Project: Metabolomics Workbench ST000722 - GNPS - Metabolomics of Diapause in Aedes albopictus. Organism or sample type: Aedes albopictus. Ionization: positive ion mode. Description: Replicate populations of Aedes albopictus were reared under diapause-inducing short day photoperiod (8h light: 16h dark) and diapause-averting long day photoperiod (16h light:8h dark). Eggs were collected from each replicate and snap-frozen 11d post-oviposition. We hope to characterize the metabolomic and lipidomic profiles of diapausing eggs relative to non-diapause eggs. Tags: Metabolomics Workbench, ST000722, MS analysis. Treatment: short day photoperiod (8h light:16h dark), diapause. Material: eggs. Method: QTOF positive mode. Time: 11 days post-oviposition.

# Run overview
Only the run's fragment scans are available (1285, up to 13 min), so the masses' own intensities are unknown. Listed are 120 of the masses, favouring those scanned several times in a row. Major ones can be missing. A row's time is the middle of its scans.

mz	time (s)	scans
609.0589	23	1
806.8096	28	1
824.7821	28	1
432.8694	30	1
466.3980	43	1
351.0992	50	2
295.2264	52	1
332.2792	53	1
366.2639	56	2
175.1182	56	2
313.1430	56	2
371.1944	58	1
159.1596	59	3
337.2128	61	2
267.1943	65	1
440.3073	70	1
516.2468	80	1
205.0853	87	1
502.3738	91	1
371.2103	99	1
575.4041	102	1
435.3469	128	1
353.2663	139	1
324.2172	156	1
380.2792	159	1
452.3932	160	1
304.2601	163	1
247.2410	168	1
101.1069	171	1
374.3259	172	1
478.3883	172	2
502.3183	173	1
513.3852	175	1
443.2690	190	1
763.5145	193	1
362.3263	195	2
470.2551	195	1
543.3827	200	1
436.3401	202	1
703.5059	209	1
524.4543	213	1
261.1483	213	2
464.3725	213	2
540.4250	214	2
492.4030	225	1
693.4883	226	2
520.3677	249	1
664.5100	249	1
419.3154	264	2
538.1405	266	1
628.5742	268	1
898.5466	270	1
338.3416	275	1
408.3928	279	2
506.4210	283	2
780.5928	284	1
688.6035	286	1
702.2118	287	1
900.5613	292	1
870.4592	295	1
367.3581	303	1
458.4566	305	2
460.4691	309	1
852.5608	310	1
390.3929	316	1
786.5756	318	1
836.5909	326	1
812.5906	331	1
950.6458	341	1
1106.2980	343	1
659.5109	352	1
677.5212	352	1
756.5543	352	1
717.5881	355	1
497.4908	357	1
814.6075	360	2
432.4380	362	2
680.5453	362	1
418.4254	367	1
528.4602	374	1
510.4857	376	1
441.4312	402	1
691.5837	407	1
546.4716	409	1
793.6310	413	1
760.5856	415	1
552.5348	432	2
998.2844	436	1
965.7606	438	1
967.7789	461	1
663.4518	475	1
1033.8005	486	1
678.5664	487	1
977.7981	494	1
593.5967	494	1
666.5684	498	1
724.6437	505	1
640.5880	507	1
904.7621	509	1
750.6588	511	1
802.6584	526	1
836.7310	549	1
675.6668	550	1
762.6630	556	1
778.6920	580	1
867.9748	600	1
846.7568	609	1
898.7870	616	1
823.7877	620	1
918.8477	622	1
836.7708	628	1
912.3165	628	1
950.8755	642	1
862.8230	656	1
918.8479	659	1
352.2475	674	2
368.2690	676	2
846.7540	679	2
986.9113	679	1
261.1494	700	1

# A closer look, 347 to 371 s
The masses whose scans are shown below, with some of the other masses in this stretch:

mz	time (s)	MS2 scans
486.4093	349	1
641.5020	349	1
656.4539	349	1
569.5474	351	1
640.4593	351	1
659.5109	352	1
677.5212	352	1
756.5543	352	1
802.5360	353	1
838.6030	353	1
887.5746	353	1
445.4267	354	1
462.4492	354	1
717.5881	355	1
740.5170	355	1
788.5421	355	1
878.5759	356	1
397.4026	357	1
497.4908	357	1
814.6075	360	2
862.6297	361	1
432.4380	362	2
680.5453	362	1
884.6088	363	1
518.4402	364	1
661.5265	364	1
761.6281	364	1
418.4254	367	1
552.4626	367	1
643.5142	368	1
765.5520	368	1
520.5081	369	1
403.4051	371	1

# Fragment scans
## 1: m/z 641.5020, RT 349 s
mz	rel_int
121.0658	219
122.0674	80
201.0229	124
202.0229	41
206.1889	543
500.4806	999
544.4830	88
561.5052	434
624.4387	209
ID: Tentatively the lipid PE-Cer 34:2;O2 (C36H71N2O6P, [M+H-H2O]+). Another ion of the same compound would help confirm this. Confidence 0.56.
Annotated peaks:
- 206.1889: C14H24N+
- 500.4806: C34H62NO+
- 544.4830: C32H67NO3P+ (C4H3NO2 lost)

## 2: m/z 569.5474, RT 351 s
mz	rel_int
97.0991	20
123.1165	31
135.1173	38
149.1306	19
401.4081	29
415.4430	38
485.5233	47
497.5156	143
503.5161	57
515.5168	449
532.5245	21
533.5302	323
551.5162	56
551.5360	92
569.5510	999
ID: Losses from the precursor: H2O to 551.5360, 3 H2O to 515.5168. Low-mass fragments fit 135.1173 C10H15+, 123.1165 C9H15+. No confident formula. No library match.

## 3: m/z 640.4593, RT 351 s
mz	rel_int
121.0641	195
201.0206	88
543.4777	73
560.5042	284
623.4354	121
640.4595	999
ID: Ion C36H66NO6S+, likely [M+H]+ of C36H65NO6S; structure open. Confidence 0.96.
Annotated peaks:
- 121.0641: C8H9O+
- 543.4777: C36H63O3+ (H3NO3S lost)
- 560.5042: C36H66NO3+ (SO3 lost)
- 623.4354: C36H63O6S+ (NH3 lost)
- 640.4595: C36H66NO6S+ (precursor)
Candidates for C36H65NO6S [M+H]+, with the chance of each:
- 0.20 O=C(CCCCCCCCCCCCCCCCCCCCCCCCCCCO)NCCc1ccc(OS(=O)(=O)O)cc1 (in silico)
- 0.80 not listed

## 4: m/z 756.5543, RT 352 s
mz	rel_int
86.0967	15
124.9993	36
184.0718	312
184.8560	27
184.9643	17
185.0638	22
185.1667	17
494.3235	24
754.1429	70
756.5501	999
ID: [M+H]+ of PC 34:3, C42H78NO8P (rule-based lipid annotation). Sum composition; the individual chains are not resolved.
Annotated peaks:
- 86.0967: C5H12N+
- 124.9993: C2H6O4P+
- 494.3235: C24H49NO7P+
- 756.5501: C42H79NO8P+ (precursor)

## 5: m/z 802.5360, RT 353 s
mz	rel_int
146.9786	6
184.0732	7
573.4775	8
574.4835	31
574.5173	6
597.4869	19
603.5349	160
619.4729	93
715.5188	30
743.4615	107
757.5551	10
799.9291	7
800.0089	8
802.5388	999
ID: Lipid PC 36:5 (C44H78NO8P, [M+Na]+); chains and positions are not fixed. Confidence 0.91.
Annotated peaks:
- 574.4835: C36H64NO4+
- 619.4729: C41H63O4+
- 743.4615: C41H69NaO8P+ (C3H9N lost)
- 802.5388: C44H78NNaO8P+ (precursor)

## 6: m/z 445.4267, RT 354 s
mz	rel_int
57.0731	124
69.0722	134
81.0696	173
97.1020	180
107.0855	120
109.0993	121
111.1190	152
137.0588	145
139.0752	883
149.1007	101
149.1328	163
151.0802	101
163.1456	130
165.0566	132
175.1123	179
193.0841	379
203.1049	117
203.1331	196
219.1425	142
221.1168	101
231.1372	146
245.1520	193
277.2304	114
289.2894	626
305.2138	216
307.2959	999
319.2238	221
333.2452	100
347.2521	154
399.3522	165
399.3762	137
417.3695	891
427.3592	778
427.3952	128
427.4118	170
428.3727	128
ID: Low-mass fragments fit 149.1328 C11H17+, 107.0855 C8H11+, 97.1020 C7H13+, 81.0696 C6H9+. No confident formula. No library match.

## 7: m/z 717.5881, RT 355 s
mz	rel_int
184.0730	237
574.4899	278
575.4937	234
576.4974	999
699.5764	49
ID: Lipid SM 35:1;O2 (C40H81N2O6P, [M+H]+); chains and positions are not fixed. Confidence 0.96.
Annotated peaks:
- 184.0730: C5H15NO4P+
- 699.5764: C40H80N2O5P+ (H2O lost)

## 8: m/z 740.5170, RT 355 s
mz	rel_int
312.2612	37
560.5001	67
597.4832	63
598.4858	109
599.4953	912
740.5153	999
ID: Best ion formula, uncertain: C39H76NNaO8P+. Confidence 0.56.

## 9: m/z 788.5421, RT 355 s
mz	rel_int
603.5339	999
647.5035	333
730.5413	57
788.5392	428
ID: Lipid: PS 36:2 (C42H78NO10P, [M+H]+).
Annotated peaks:
- 603.5339: C39H71O4+
- 788.5392: C42H79NO10P+ (precursor)

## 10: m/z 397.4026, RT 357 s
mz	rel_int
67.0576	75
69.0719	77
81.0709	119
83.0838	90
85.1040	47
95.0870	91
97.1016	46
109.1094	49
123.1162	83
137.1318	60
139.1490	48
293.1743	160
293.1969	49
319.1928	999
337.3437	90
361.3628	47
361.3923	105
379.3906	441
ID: Losses from the precursor: H2O to 379.3906. Low-mass fragments fit 137.1318 C10H17+, 123.1162 C9H15+. No confident formula. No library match.

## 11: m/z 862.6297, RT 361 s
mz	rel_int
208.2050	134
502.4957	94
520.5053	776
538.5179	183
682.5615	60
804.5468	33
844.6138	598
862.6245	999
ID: [M+H]+ of C46H87NO13. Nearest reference: Hex2Cer 34:1;O2; the fit is partial. Sum composition; the individual chains are not resolved.
Annotated peaks:
- 502.4957: C34H64NO+
- 520.5053: C34H66NO2+
- 538.5179: C34H68NO3+
- 682.5615: C40H76NO7+
- 804.5468: C42H78NO13+ (C4H10 lost)
- 862.6245: C46H88NO13+ (precursor)

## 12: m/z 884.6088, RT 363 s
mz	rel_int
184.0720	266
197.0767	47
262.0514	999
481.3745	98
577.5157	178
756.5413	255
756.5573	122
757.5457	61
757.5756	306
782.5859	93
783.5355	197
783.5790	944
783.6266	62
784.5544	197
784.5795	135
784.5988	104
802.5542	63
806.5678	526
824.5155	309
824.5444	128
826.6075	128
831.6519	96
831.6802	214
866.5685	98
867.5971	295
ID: Comes out with scan 11, and the two masses fit one molecule, C46H87NO13, as [M+H]+ there and [M+Na]+ here. Tentatively the lipid Hex2Cer 34:1;O2 (C46H87NO13, [M+Na]+). Another ion of the same compound would help confirm this. Confidence 0.60.
Annotated peaks:
- 262.0514: C7H13NNaO8+
- 481.3745: C25H53O8+
- 757.5756: C41H82NaO10+
- 783.5790: C41H83O13+
- 824.5444: C43H79NNaO12+ (C3H8O lost)
- 826.6075: C46H84NO11+

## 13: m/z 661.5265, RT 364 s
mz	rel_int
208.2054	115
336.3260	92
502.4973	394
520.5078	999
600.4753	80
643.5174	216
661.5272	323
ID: Tentatively the lipid PE-Cer 34:1;O2 (C36H73N2O6P, [M+H]+). Confidence 0.56.
Annotated peaks:
- 208.2054: C14H26N+
- 336.3260: C22H42NO+
- 502.4973: C34H64NO+
- 520.5078: C34H66NO2+
- 600.4753: C34H67NO5P+ (C2H7NO lost)
- 643.5174: C36H72N2O5P+ (H2O lost)
- 661.5272: C36H74N2O6P+ (precursor)

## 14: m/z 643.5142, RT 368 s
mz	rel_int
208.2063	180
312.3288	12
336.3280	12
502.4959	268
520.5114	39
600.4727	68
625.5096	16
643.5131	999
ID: Elutes with scan 13, and together they fit one molecule, C36H73N2O6P, as [M+H]+ there and [M+H-H2O]+ here. Going by this scan only: Losses from the precursor: C2H8NO4P to 502.4959. Formula candidates: C36H72N2O5P+ 0.11. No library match.

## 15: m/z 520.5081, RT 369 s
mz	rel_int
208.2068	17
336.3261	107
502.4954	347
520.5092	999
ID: Level 4: C34H66NO2+.
Annotated peaks:
- 208.2068: C14H26N+
- 336.3261: C22H42NO+
- 502.4954: C34H64NO+ (H2O lost)
- 520.5092: C34H66NO2+ (precursor)

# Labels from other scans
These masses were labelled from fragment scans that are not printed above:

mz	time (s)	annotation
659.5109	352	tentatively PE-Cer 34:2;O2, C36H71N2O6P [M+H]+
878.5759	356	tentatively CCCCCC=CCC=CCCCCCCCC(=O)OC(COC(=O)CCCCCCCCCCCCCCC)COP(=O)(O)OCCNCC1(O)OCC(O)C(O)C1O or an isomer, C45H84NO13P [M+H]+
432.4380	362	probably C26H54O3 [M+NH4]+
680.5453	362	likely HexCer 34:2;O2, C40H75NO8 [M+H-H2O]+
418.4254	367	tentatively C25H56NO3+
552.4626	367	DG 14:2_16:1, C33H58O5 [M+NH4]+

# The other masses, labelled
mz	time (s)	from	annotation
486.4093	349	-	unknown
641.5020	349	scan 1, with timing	probably [M+H-H2O]+ of the molecule that gives 659.5109 (tentatively PE-Cer 34:2;O2)
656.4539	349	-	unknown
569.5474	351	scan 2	unknown
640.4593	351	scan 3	probably C36H65NO6S [M+H]+
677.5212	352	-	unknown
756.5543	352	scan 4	PC 34:3, C42H78NO8P [M+H]+
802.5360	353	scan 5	PC 36:5, C44H78NO8P [M+Na]+
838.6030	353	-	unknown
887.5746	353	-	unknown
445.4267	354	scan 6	unknown
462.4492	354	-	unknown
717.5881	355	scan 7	SM 35:1;O2, C40H81N2O6P [M+H]+
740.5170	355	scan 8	tentatively C39H76NNaO8P+
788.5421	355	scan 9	PS 36:2, C42H78NO10P [M+H]+
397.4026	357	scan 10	unknown
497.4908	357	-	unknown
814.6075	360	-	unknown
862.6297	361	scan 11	tentatively Hex2Cer 34:1;O2 or an isomer, C46H87NO13 [M+H]+
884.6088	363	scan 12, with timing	probably [M+Na]+ of the molecule that gives 862.6297 (tentatively Hex2Cer 34:1;O2 or an isomer)
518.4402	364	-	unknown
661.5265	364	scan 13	tentatively PE-Cer 34:1;O2, C36H73N2O6P [M+H]+
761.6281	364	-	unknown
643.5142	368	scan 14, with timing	probably [M+H-H2O]+ of the molecule that gives 661.5265 (tentatively PE-Cer 34:1;O2)
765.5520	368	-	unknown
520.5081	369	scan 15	C34H66NO2+
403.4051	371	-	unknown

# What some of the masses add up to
- At 352 s, 2 masses probably come from one molecule, tentatively PE-Cer 34:2;O2 (C36H71N2O6P): 659.5109 [M+H]+ and 641.5020 [M+H-H2O]+.
- At 361 s, 2 masses probably come from one molecule, tentatively Hex2Cer 34:1;O2 or an isomer (C46H87NO13): 862.6297 [M+H]+ and 884.6088 [M+Na]+.
- At 364 s, 2 masses probably come from one molecule, tentatively PE-Cer 34:1;O2 (C36H73N2O6P): 661.5265 [M+H]+ and 643.5142 [M+H-H2O]+.